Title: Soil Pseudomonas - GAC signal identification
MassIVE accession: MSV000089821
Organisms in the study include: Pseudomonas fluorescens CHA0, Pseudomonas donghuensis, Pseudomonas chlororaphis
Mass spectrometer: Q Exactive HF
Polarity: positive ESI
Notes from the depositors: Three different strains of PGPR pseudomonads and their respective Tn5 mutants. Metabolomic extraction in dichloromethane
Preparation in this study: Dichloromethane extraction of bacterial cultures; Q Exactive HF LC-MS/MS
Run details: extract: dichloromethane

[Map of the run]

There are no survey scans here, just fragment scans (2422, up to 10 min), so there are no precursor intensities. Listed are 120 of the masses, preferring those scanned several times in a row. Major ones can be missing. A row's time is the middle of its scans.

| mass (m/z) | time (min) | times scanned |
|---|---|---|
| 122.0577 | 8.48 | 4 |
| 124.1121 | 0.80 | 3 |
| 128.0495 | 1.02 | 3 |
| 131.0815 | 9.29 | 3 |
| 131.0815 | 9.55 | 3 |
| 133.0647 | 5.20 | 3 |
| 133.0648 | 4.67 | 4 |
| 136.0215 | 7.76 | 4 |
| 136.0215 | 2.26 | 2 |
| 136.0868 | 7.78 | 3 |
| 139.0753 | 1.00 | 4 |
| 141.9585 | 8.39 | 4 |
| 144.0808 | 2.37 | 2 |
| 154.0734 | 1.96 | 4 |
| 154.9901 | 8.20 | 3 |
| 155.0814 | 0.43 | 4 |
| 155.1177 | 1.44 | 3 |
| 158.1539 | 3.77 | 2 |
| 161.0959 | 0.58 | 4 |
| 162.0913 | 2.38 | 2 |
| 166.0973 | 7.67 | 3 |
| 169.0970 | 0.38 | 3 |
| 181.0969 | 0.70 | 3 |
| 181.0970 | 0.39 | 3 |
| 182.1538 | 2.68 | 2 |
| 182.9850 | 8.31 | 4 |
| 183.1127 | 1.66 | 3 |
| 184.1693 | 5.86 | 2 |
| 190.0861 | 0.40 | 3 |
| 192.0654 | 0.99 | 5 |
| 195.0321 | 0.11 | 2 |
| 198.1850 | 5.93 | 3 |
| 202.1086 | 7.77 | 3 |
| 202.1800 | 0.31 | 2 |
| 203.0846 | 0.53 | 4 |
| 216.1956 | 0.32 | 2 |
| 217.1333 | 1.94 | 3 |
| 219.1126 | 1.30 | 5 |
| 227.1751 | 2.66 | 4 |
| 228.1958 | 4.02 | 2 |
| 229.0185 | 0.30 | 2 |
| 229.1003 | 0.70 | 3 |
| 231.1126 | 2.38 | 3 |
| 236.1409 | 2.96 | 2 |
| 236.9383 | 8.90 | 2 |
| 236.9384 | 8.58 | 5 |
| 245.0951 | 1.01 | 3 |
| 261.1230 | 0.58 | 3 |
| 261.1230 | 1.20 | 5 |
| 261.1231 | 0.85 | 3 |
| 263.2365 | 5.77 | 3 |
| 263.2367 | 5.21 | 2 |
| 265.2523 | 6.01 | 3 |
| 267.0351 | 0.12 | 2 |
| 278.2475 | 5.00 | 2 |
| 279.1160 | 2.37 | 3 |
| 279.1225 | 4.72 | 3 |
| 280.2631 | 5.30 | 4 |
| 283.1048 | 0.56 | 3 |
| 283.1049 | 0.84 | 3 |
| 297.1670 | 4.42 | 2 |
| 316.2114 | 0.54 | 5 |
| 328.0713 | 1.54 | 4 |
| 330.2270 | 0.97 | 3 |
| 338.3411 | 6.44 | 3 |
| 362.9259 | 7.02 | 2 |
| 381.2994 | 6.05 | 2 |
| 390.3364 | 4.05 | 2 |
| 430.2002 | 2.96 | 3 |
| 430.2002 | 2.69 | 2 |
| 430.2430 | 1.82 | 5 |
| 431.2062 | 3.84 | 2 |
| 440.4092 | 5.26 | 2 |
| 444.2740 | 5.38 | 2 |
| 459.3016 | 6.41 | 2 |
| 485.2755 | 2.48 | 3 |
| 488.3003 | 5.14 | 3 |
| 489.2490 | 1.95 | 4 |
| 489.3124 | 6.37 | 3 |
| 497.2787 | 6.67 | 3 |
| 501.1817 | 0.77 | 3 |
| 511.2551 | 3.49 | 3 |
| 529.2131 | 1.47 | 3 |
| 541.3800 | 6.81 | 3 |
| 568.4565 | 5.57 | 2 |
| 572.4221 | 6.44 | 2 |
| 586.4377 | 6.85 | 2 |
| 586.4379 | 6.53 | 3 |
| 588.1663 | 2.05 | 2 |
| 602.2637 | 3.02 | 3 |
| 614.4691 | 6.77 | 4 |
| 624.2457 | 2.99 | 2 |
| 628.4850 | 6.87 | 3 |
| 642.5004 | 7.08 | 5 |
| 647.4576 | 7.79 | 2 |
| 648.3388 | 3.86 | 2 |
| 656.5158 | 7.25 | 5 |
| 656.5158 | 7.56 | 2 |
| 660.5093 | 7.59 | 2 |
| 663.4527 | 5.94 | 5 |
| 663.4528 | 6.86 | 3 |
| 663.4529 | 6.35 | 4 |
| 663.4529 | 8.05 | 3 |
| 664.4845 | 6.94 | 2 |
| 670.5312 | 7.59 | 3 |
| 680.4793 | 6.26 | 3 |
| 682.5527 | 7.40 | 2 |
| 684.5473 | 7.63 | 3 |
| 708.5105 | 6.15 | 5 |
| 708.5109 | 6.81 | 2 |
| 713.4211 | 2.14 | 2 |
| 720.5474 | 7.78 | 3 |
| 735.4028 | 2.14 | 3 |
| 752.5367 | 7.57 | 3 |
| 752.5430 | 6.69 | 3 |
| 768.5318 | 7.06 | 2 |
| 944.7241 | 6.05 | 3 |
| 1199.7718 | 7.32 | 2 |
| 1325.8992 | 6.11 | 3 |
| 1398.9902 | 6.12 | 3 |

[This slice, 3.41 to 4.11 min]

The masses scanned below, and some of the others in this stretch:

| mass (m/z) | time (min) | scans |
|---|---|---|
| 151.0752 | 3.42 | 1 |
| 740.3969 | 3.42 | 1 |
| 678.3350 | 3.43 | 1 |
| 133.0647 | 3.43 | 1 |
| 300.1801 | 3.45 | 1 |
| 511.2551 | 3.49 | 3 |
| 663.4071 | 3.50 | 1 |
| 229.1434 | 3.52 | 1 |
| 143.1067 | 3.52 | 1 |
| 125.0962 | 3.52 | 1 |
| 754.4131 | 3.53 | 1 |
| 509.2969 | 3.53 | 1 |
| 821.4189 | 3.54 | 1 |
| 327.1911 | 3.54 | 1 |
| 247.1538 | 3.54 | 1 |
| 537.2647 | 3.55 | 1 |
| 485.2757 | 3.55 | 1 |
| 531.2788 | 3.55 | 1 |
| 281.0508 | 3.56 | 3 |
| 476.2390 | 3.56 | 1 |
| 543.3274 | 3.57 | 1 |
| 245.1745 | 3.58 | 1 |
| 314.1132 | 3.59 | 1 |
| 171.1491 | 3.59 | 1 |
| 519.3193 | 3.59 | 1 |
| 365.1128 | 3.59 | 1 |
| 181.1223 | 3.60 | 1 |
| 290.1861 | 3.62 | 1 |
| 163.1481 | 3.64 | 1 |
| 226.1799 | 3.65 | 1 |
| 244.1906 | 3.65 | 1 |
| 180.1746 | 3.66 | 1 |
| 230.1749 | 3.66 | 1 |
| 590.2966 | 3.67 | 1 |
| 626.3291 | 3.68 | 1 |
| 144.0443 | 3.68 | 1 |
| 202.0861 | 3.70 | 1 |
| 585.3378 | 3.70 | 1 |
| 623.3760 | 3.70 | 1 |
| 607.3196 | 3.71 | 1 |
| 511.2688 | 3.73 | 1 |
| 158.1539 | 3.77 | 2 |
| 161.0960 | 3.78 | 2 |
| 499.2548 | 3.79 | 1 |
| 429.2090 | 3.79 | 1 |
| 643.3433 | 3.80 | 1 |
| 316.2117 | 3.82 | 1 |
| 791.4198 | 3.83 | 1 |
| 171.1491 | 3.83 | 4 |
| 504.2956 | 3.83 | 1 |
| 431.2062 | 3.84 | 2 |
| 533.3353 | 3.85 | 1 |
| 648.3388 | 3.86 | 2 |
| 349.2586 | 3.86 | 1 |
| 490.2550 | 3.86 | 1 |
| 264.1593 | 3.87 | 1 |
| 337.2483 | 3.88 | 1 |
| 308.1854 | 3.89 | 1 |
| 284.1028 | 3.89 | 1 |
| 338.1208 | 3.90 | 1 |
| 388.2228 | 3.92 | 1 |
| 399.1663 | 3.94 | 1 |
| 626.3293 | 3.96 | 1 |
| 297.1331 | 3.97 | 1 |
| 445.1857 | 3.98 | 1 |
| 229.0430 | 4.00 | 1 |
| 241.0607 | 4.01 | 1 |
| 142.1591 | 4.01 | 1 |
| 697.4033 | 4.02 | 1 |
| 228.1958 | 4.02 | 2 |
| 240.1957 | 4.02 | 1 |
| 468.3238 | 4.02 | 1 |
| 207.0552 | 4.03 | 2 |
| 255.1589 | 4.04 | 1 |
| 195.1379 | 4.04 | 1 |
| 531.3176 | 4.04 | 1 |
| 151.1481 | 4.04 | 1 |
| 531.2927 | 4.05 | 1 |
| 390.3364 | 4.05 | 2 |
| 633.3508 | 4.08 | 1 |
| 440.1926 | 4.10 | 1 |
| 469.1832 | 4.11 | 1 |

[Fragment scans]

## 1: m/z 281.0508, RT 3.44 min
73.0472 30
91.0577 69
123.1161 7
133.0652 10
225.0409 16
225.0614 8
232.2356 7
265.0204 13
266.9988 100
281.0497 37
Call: Reads as siloxane background ion.

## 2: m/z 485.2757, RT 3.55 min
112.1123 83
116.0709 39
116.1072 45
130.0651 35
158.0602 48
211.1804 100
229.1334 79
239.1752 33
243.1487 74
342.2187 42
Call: Likely formula C26H36N4O5 ([M+H]+, ion C26H37N4O5+).
Peak formulas, by exact mass:
m/z 112.1123 C7H14N+
m/z 116.0709 C5H10NO2+
m/z 116.1072 C6H14NO+
m/z 130.0651 C9H8N+
m/z 158.0602 C10H8NO+
m/z 211.1804 C12H23N2O+
m/z 229.1334 C14H17N2O+
m/z 239.1752 C13H23N2O2+
m/z 243.1487 C15H19N2O+
m/z 342.2187 C20H28N3O2+

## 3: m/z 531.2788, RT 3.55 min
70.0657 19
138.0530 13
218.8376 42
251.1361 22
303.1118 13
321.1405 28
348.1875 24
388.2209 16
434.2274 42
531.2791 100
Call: Likely formula C25H40N4O7 ([M+Na]+, ion C25H40N4NaO7+).
Peak formulas, by exact mass:
m/z 70.0657 C4H8N+
m/z 138.0530 C5H9NNaO2+
m/z 321.1405 C11H21N4O7+
m/z 388.2209 C19H31N3NaO4+
m/z 434.2274 C20H33N3NaO6+
m/z 531.2791 C25H40N4NaO7+ precursor

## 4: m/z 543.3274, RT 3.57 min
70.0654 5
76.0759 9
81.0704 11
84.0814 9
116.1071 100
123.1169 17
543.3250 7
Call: Ranked ion formulas (unconfirmed): C27H47N2O9+ 0.65. If C27H47N2O9+: fragments: 123.1169 C9H15+, 116.1071 C6H14NO+, 84.0814 C5H10N+, 81.0704 C6H9+, 76.0759 C3H10NO+, 70.0654 C4H8N+. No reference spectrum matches.

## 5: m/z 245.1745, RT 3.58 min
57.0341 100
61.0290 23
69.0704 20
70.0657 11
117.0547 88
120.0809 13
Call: Fragments with one fitting formula: 120.0809 C8H10N+, 117.0547 C5H9O3+, 70.0657 C4H8N+, 69.0704 C5H9+. Formula: undetermined. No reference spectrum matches.

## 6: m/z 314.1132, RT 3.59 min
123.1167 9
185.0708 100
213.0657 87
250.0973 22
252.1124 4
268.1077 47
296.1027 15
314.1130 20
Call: [M+H]+ of C16H15N3O4; best candidate, uncertain: CC(O)C(NC(=O)c1cc2c(cn1)[nH]c1ccccc12)C(=O)O.
Candidates for C16H15N3O4 [M+H]+, with the chance of each:
CC(O)C(NC(=O)c1cc2c(cn1)[nH]c1ccccc12)C(=O)O (0.65)
something else (0.35)
Peak formulas, by exact mass:
m/z 185.0708 C11H9N2O+
m/z 213.0657 C12H9N2O2+
m/z 250.0973 C15H12N3O+
m/z 268.1077 C15H14N3O2+
m/z 296.1027 C16H14N3O3+
m/z 314.1130 C16H16N3O4+ precursor

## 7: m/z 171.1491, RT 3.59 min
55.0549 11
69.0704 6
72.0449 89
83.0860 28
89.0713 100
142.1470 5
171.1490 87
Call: Likely formula C9H18N2O ([M+H]+, ion C9H19N2O+).
Candidates for C9H18N2O [M+H]+, with the chance of each:
3-Cyclohexyl-1,1-dimethylurea, CN(C)C(=O)NC1CCCCC1 (0.28)
something else (0.72)
Peak formulas, by exact mass:
m/z 55.0549 C4H7+
m/z 69.0704 C5H9+
m/z 72.0449 C3H6NO+
m/z 83.0860 C6H11+
m/z 89.0713 C3H9N2O+
m/z 171.1490 C9H19N2O+ precursor

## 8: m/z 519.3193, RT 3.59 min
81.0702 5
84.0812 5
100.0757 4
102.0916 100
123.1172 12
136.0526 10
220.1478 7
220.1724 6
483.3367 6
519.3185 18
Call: Fragments with one fitting formula: 123.1172 C9H15+, 102.0916 C5H12NO+, 81.0702 C6H9+. Formula: undetermined. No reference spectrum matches.

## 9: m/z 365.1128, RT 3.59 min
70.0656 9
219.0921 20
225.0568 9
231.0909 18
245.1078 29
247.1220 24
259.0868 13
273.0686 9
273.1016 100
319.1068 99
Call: Likely formula C20H16N2O5 ([M+H]+, ion C20H17N2O5+).
Peak formulas, by exact mass:
m/z 70.0656 C4H8N+
m/z 219.0921 C15H11N2+
m/z 245.1078 C17H13N2+
m/z 259.0868 C17H11N2O+
m/z 273.1016 C18H13N2O+

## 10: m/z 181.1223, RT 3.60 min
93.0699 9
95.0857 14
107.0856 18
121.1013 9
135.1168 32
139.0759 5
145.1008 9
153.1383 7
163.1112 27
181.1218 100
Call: [M+H]+ of C11H16O2, probably Dihydroactinidiolide, CC1(C)CCCC2(C)OC(=O)C=C12. Class: Benzofurans.
Candidates for C11H16O2 [M+H]+, with the chance of each:
Dihydroactinidiolide, CC1(C)CCCC2(C)OC(=O)C=C12 (0.82)
something else (0.18)
Peak formulas, by exact mass:
m/z 93.0699 C7H9+
m/z 95.0857 C7H11+
m/z 107.0856 C8H11+
m/z 121.1013 C9H13+
m/z 135.1168 C10H15+
m/z 139.0759 C8H11O2+
m/z 145.1008 C11H13+
m/z 163.1112 C11H15O+
m/z 181.1218 C11H17O2+ precursor

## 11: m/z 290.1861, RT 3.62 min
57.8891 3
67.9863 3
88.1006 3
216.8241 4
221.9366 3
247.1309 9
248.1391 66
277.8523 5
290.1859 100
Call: Best ion formula, uncertain: C16H24N3O2+.
Peak formulas, by exact mass:
m/z 247.1309 C13H17N3O2+•
m/z 248.1391 C13H18N3O2+
m/z 290.1859 C16H24N3O2+ precursor

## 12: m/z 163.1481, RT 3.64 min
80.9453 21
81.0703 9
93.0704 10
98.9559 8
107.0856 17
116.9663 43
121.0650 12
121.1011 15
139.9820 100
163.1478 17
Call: Ion formula C12H19+; adduct and structure open. Possibly formed in the source. Much of the strong signal is not assigned to this ion.

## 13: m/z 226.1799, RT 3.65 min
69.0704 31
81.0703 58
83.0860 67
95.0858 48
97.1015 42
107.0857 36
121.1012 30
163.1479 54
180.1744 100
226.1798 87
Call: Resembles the [M+H-H2O]+ spectrum of FA 13:1;O2 (m/z 227.1642); the precursor differs by +HN -O. (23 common, 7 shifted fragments) Ion formula C13H24NO2+. Likely change: O replaced by NH (such as acid to amide). The scaffold is a hypothesis.
Peak formulas, by exact mass:
m/z 69.0704 C5H9+
m/z 81.0703 C6H9+
m/z 83.0860 C6H11+
m/z 95.0858 C7H11+
m/z 97.1015 C7H13+
m/z 107.0857 C8H11+
m/z 121.1012 C9H13+
m/z 163.1479 C12H19+
m/z 180.1744 C12H22N+
m/z 226.1798 C13H24NO2+ precursor

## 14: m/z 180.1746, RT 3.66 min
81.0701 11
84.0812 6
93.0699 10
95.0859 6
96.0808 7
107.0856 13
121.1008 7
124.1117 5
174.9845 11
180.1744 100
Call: Ion formula C12H22N+; adduct and structure open. Possibly formed in the source.
Peak formulas, by exact mass:
m/z 81.0701 C6H9+
m/z 84.0812 C5H10N+
m/z 93.0699 C7H9+
m/z 95.0859 C7H11+
m/z 96.0808 C6H10N+
m/z 107.0856 C8H11+
m/z 121.1008 C9H13+
m/z 124.1117 C8H14N+
m/z 180.1744 C12H22N+ precursor

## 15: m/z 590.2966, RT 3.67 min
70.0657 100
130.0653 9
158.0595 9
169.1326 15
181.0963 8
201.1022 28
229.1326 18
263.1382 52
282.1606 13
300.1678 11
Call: Fragments with one fitting formula: 130.0653 C9H8N+, 70.0657 C4H8N+. Often a marker: 70.0657 (proline immonium); isomers are possible. Formula: undetermined. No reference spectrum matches.

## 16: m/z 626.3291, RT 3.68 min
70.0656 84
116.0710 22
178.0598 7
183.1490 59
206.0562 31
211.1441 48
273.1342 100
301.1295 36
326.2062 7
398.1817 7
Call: Likely formula C31H43N7O7 ([M+H]+, ion C31H44N7O7+).
Peak formulas, by exact mass:
m/z 70.0656 C4H8N+
m/z 116.0710 C5H10NO2+
m/z 183.1490 C10H19N2O+
m/z 206.0562 C9H8N3O3+
m/z 211.1441 C11H19N2O2+
m/z 398.1817 C20H24N5O4+

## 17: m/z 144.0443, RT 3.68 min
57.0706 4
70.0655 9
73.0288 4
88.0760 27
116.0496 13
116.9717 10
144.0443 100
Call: Ion formula C9H6NO+; adduct and structure open.

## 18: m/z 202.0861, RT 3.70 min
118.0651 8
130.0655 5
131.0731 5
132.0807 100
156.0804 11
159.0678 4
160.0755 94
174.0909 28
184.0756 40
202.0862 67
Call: Level 4: C12H12NO2+.
Peak formulas, by exact mass:
m/z 118.0651 C8H8N+
m/z 130.0655 C9H8N+
m/z 132.0807 C9H10N+
m/z 156.0804 C11H10N+
m/z 160.0755 C10H10NO+
m/z 174.0909 C11H12NO+
m/z 184.0756 C12H10NO+
m/z 202.0862 C12H12NO2+ precursor

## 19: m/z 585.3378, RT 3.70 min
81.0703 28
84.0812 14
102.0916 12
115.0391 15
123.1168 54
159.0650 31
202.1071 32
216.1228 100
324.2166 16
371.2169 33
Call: Best ion formula, uncertain: C29H49N2O10+.
Peak formulas, by exact mass:
m/z 81.0703 C6H9+
m/z 84.0812 C5H10N+
m/z 102.0916 C5H12NO+
m/z 115.0391 C5H7O3+
m/z 123.1168 C9H15+
m/z 159.0650 C7H11O4+
m/z 202.1071 C9H16NO4+
m/z 216.1228 C10H18NO4+
m/z 324.2166 C18H30NO4+

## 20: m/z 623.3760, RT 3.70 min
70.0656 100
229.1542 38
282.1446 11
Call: Best ion formula, uncertain: C30H51N6O8+.
Peak formulas, by exact mass:
m/z 70.0656 C4H8N+
m/z 229.1542 C11H21N2O3+
m/z 282.1446 C13H20N3O4+

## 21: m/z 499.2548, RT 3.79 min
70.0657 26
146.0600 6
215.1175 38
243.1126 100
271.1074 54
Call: Likely formula C26H34N4O6 ([M+H]+, ion C26H35N4O6+).
Peak formulas, by exact mass:
m/z 70.0657 C4H8N+
m/z 146.0600 C9H8NO+
m/z 215.1175 C13H15N2O+
m/z 243.1126 C14H15N2O2+
m/z 271.1074 C15H15N2O3+

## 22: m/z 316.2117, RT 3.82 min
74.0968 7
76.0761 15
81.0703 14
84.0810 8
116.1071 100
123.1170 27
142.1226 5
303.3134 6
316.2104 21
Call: Likely formula C16H29NO5 ([M+H]+, ion C16H30NO5+).
Candidates for C16H29NO5 [M+H]+, with the chance of each:
CCCON1C(C)(C)CC(OC(=O)CCC(=O)O)CC1(C)C (0.07)
COCCN1C(C)(C)CC(OC(=O)CCC(=O)O)CC1(C)C (in silico) (0.06)
something else (0.87)
Peak formulas, by exact mass:
m/z 74.0968 C4H12N+
m/z 76.0761 C3H10NO+
m/z 81.0703 C6H9+
m/z 84.0810 C5H10N+
m/z 116.1071 C6H14NO+
m/z 123.1170 C9H15+
m/z 142.1226 C8H16NO+
m/z 316.2104 C16H30NO5+ precursor

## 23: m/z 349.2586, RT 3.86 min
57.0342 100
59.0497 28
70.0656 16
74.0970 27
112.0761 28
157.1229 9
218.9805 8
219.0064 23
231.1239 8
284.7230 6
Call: Fragments with one fitting formula: 157.1229 C9H17O2+, 112.0761 C6H10NO+, 74.0970 C4H12N+, 70.0656 C4H8N+. Often a marker: 70.0656 (proline immonium); isomers are possible. Formula: undetermined. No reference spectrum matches.

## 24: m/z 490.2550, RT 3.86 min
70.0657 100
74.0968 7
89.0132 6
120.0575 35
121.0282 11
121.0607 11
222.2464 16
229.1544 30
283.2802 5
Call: Fragments with one fitting formula: 121.0282 C7H5O2+, 74.0968 C4H12N+, 70.0657 C4H8N+. Often a marker: 70.0657 (proline immonium); isomers are possible. Formula: undetermined. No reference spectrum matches.

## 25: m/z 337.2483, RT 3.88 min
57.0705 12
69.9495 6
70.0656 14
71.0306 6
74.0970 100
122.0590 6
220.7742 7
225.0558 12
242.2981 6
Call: Best ion formula, uncertain: C19H33N2O3+.
Peak formulas, by exact mass:
m/z 57.0705 C4H9+
m/z 70.0656 C4H8N+
m/z 74.0970 C4H12N+

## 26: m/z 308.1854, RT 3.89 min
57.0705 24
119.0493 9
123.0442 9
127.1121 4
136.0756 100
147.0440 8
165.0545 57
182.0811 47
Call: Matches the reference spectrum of Tyr-C8:0. Formula C17H25NO4, ion [M+H]+, structure CCCCCCCC(=O)NC(Cc1ccc(O)cc1)C(=O)O. (Organic acids and derivatives / Carboxylic acids and derivatives).
Peak formulas, by exact mass:
m/z 57.0705 C4H9+ (*CCCC)
m/z 119.0493 C8H7O+
m/z 123.0442 C7H7O2+
m/z 127.1121 C8H15O+ (*C(=O)CCCCCCC)
m/z 136.0756 C8H10NO+ tyrosine immonium
m/z 147.0440 C9H7O2+
m/z 165.0545 C9H9O3+ (*C(Cc1ccc(O)cc1)C(=O)O)
m/z 182.0811 C9H12NO3+ (*NC(Cc1ccc(O)cc1)C(=O)O)

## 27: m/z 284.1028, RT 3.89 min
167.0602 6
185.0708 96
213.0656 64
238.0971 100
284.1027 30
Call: Likely formula C15H13N3O3 ([M+H]+, ion C15H14N3O3+).
Candidates for C15H13N3O3 [M+H]+, with the chance of each:
2-(9H-pyrido[3,4-b]indole-3-carbonylamino)propanoic acid, CC(NC(=O)c1cc2c(cn1)[nH]c1ccccc12)C(=O)O (0.29)
CC(NC(=O)c1nccc2c1[nH]c1ccccc12)C(=O)O (in silico) (0.15)
something else (0.56)
Peak formulas, by exact mass:
m/z 167.0602 C11H7N2+
m/z 185.0708 C11H9N2O+
m/z 213.0656 C12H9N2O2+
m/z 238.0971 C14H12N3O+
m/z 284.1027 C15H14N3O3+ precursor

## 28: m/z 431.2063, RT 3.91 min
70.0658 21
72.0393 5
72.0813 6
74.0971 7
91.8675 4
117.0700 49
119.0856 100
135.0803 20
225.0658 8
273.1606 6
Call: Fragments with one fitting formula: 135.0803 C9H11O+, 119.0856 C9H11+, 117.0700 C9H9+, 72.0813 C4H10N+. Formula: undetermined. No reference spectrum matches.

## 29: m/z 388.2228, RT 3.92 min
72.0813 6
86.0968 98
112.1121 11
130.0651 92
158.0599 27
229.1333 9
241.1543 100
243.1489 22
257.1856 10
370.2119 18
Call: Level 4: C21H29N3O4 | [M+H]+.
Peak formulas, by exact mass:
m/z 72.0813 C4H10N+
m/z 86.0968 C5H12N+
m/z 112.1121 C7H14N+
m/z 130.0651 C9H8N+
m/z 158.0599 C10H8NO+
m/z 229.1333 C14H17N2O+
m/z 241.1543 C12H21N2O3+
m/z 243.1489 C15H19N2O+
m/z 257.1856 C13H25N2O3+
m/z 370.2119 C21H28N3O3+

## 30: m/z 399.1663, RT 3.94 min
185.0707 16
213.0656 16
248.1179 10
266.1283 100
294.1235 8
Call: Likely formula C20H22N4O5 ([M+H]+, ion C20H23N4O5+).
Candidates for C20H22N4O5 [M+H]+, with the chance of each:
CC(C)C(NC(=O)c1cc2c(cn1)[nH]c1ccccc12)C(=O)NC(CO)C(=O)O (in silico) (0.21)
something else (0.79)
Peak formulas, by exact mass:
m/z 185.0707 C11H9N2O+
m/z 213.0656 C12H9N2O2+
m/z 248.1179 C16H14N3+
m/z 266.1283 C16H16N3O+
m/z 294.1235 C17H16N3O2+

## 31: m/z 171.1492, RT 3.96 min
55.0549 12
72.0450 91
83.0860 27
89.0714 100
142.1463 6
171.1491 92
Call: Likely formula C9H18N2O ([M+H]+, ion C9H19N2O+).
Candidates for C9H18N2O [M+H]+, with the chance of each:
3-Cyclohexyl-1,1-dimethylurea, CN(C)C(=O)NC1CCCCC1 (0.28)
something else (0.72)
Peak formulas, by exact mass:
m/z 55.0549 C4H7+
m/z 72.0450 C3H6NO+
m/z 83.0860 C6H11+
m/z 89.0714 C3H9N2O+
m/z 171.1491 C9H19N2O+ precursor

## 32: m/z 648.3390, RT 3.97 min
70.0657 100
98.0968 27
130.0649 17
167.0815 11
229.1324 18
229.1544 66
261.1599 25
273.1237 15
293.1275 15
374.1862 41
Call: Likely formula C35H45N5O7 ([M+H]+, ion C35H46N5O7+).
Peak formulas, by exact mass:
m/z 70.0657 C4H8N+
m/z 98.0968 C6H12N+
m/z 130.0649 C9H8N+
m/z 167.0815 C8H11N2O2+
m/z 229.1324 C12H15N5+•
m/z 229.1544 C11H21N2O3+
m/z 261.1599 C15H21N2O2+
m/z 273.1237 C15H17N2O3+
m/z 293.1275 C16H15N5O+•
m/z 374.1862 C23H24N3O2+

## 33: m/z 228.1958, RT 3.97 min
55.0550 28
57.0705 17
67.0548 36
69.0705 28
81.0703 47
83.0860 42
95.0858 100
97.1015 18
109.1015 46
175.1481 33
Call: Ion formula C13H26NO2+; adduct and structure open.
Peak formulas, by exact mass:
m/z 55.0550 C4H7+
m/z 57.0705 C4H9+
m/z 67.0548 C5H7+
m/z 69.0705 C5H9+
m/z 81.0703 C6H9+
m/z 83.0860 C6H11+
m/z 95.0858 C7H11+
m/z 97.1015 C7H13+
m/z 109.1015 C8H13+
m/z 175.1481 C13H19+

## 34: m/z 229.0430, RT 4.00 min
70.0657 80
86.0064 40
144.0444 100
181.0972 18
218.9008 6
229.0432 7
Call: [M+H]+ of C12H8N2OS, probably Indothiazinone, O=C(c1nccs1)c1c[nH]c2ccccc12. Class: Indoles and derivatives.
Candidates for C12H8N2OS [M+H]+, with the chance of each:
Indothiazinone, O=C(c1nccs1)c1c[nH]c2ccccc12 (0.76)
something else (0.24)
Peak formulas, by exact mass:
m/z 86.0064 C3H4NS+
m/z 144.0444 C9H6NO+ (*C(=O)c1c[nH]c2ccccc12)
m/z 229.0432 C12H9N2OS+ precursor

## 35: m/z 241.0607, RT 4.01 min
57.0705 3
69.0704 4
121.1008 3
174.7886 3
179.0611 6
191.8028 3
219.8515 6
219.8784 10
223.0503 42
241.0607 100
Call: Likely formula C13H8N2O3 ([M+H]+, ion C13H9N2O3+). Class: Diazanaphthalenes.
Candidates for C13H8N2O3 [M+H]+, with the chance of each:
2-Hydroxyphenanzine-1-Carboxylic acid, O=C(O)c1c2[nH]c3ccccc3nc-2ccc1=O (0.13)
6-hydroxyphenazine-1-carboxylic acid, O=C(O)c1cccc2nc3c(O)cccc3nc12 (0.06)
something else (0.81)
Peak formulas, by exact mass:
m/z 179.0611 C12H7N2+
m/z 223.0503 C13H7N2O2+
m/z 241.0607 C13H9N2O3+ precursor

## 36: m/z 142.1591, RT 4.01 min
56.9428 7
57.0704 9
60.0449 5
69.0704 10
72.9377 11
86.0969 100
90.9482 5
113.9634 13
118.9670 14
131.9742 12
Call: Ion formula C9H20N+; adduct and structure open.
Peak formulas, by exact mass:
m/z 57.0704 C4H9+
m/z 69.0704 C5H9+
m/z 86.0969 C5H12N+

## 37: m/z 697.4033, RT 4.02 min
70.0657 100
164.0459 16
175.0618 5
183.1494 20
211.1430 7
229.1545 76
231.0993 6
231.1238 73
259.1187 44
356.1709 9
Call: Best ion formula, uncertain: C35H53N8O7+.
Peak formulas, by exact mass:
m/z 70.0657 C4H8N+
m/z 164.0459 C7H6N3O2+
m/z 175.0618 C8H7N4O+
m/z 183.1494 C10H19N2O+
m/z 229.1545 C11H21N2O3+
m/z 231.0993 C10H11N6O+
m/z 356.1709 C17H26NO7+

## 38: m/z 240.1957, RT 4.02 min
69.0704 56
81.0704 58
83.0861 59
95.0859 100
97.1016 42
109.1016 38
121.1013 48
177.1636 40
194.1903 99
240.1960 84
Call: Ion formula C14H26NO2+; adduct and structure open.
Candidates, with the chance of each:
14-amino-14-oxotetradecanoic acid, NC(=O)CCCCCCCCCCCCC(=O)O as [M+H-H2O]+ (in silico) (0.11)
azacyclopentadecane-2,15-dione, O=C1CCCCCCCCCCCCC(=O)N1 as [M+H]+ (0.09)
13-cyanotridecanoic acid, N#CCCCCCCCCCCCCC(=O)O as [M+H]+ (0.05)
something else (0.75)
Peak formulas, by exact mass:
m/z 69.0704 C5H9+
m/z 81.0704 C6H9+
m/z 83.0861 C6H11+
m/z 95.0859 C7H11+
m/z 97.1016 C7H13+
m/z 109.1016 C8H13+
m/z 121.1013 C9H13+
m/z 177.1636 C13H21+
m/z 194.1903 C13H24N+
m/z 240.1960 C14H26NO2+ precursor

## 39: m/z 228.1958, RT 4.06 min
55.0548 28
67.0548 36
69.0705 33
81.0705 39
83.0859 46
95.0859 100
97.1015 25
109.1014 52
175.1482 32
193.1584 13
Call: Ion formula C13H26NO2+; adduct and structure open.
Peak formulas, by exact mass:
m/z 55.0548 C4H7+
m/z 67.0548 C5H7+
m/z 69.0705 C5H9+
m/z 81.0705 C6H9+
m/z 83.0859 C6H11+
m/z 95.0859 C7H11+
m/z 97.1015 C7H13+
m/z 109.1014 C8H13+
m/z 175.1482 C13H19+
m/z 193.1584 C13H21O+

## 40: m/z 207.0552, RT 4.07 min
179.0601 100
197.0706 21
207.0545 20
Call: C13H8N2O2, seen as [M+H-H2O]+; assigned to phenazine-1-carboxylic acid, O=C(O)c1cccc2nc3ccccc3nc12.
Candidates for C13H8N2O2 [M+H-H2O]+, with the chance of each:
phenazine-1-carboxylic acid, O=C(O)c1cccc2nc3ccccc3nc12 (0.96)
something else (0.04)
Peak formulas, by exact mass:
m/z 179.0601 C12H7N2+
m/z 207.0545 C13H7N2O+ precursor

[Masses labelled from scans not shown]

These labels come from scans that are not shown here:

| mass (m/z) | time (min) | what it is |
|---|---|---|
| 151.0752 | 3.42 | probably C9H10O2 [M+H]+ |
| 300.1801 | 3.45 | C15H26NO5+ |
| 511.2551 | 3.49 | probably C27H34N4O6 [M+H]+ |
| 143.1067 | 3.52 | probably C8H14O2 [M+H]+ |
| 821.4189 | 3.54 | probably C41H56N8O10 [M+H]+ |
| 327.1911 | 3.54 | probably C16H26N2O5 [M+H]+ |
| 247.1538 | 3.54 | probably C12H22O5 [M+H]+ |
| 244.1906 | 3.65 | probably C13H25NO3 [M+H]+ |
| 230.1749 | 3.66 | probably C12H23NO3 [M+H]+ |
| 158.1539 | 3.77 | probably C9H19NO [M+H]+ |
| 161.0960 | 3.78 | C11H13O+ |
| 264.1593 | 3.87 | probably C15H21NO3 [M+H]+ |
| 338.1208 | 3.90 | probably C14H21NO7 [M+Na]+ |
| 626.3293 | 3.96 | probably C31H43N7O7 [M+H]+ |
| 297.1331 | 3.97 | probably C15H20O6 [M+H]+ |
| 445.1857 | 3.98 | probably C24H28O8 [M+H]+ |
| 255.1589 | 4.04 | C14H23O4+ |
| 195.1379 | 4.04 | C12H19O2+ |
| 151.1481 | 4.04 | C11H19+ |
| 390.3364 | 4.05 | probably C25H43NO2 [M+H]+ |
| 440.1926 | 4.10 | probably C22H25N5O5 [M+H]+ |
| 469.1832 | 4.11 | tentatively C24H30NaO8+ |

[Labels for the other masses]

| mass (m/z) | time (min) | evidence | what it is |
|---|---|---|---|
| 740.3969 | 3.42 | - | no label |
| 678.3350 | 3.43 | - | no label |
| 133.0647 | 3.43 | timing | probably [M+H-H2O]+ of the molecule that gives 151.0752 (C9H10O2) |
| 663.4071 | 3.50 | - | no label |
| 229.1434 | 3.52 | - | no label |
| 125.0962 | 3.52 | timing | probably [M+H-H2O]+ of the molecule that gives 143.1067 (C8H14O2) |
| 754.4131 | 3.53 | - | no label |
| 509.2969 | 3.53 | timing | probably [M+H]+ of the molecule that gives 531.2788 (C25H40N4O7) |
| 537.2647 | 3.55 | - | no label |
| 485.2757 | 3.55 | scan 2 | probably C26H36N4O5 [M+H]+ |
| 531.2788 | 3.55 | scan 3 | probably C25H40N4O7 [M+Na]+ |
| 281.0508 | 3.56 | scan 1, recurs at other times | probably a siloxane background ion (perhaps background, or a peak's tail) |
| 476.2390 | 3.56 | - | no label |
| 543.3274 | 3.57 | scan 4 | no label |
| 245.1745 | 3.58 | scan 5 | no label |
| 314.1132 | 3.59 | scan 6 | tentatively CC(O)C(NC(=O)c1cc2c(cn1)[nH]c1ccccc12)C(=O)O, C16H15N3O4 [M+H]+ |
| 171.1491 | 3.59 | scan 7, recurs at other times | probably C9H18N2O [M+H]+ (perhaps background, or a peak's tail) |
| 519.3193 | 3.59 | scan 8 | no label |
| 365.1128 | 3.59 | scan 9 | probably C20H16N2O5 [M+H]+ |
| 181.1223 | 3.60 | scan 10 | likely Dihydroactinidiolide, C11H16O2 [M+H]+ |
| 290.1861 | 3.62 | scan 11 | tentatively C16H24N3O2+ |
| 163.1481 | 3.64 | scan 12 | probably C12H19+ (the spectrum may be mixed) |
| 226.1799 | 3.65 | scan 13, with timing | probably [M+H-H2O]+ of the molecule that gives 244.1906 (C13H25NO3) |
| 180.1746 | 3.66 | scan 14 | C12H22N+ |
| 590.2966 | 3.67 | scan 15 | no label |
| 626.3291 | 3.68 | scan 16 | probably C31H43N7O7 [M+H]+ |
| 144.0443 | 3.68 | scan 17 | probably C9H6NO+ |
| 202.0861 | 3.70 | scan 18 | C12H12NO2+ |
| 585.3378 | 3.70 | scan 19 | tentatively C29H49N2O10+ |
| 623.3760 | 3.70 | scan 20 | tentatively C30H51N6O8+ |
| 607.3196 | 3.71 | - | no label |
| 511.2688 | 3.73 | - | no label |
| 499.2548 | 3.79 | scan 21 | probably C26H34N4O6 [M+H]+ |
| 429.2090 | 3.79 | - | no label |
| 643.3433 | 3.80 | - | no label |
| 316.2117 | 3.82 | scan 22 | probably C16H29NO5 [M+H]+ |
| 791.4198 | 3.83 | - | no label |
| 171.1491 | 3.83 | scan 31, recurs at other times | probably C9H18N2O [M+H]+ (perhaps background, or a peak's tail) |
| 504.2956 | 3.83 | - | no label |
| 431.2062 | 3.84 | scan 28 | no label |
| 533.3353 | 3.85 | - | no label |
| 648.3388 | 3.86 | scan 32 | probably C35H45N5O7 [M+H]+ |
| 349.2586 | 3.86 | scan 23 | no label |
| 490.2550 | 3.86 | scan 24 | no label |
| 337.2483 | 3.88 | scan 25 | tentatively C19H33N2O3+ |
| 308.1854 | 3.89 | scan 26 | putatively Tyr-C8:0, C17H25NO4 [M+H]+ |
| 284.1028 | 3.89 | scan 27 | probably C15H13N3O3 [M+H]+ |
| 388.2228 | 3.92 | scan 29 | probably C21H29N3O4 [M+H]+ |
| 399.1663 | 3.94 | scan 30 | probably C20H22N4O5 [M+H]+ |
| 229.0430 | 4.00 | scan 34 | likely Indothiazinone, C12H8N2OS [M+H]+ |
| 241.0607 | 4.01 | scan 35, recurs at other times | probably C13H8N2O3 [M+H]+ (perhaps background, or a peak's tail) |
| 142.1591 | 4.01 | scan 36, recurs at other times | C9H20N+ (perhaps background, or a peak's tail) |
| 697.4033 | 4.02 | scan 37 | tentatively C35H53N8O7+ |
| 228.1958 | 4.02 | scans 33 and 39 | C13H26NO2+ |
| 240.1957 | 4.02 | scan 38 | C14H26NO2+ |
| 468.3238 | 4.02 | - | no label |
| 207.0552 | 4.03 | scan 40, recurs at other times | phenazine-1-carboxylic acid, C13H8N2O2 [M+H-H2O]+ (perhaps background, or a peak's tail) |
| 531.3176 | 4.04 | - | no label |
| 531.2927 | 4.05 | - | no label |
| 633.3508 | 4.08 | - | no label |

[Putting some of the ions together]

- At 3.42 min, 2 masses probably come from one molecule, C9H10O2: 151.0752 [M+H]+ and 133.0647 [M+H-H2O]+.
- At 3.52 min, 2 masses probably come from one molecule, C8H14O2: 143.1067 [M+H]+ and 125.0962 [M+H-H2O]+.
- At 3.55 min, 2 masses probably come from one molecule, C25H40N4O7: 531.2788 [M+Na]+ and 509.2969 [M+H]+.
- At 3.65 min, 2 masses probably come from one molecule, C13H25NO3: 244.1906 [M+H]+ and 226.1799 [M+H-H2O]+.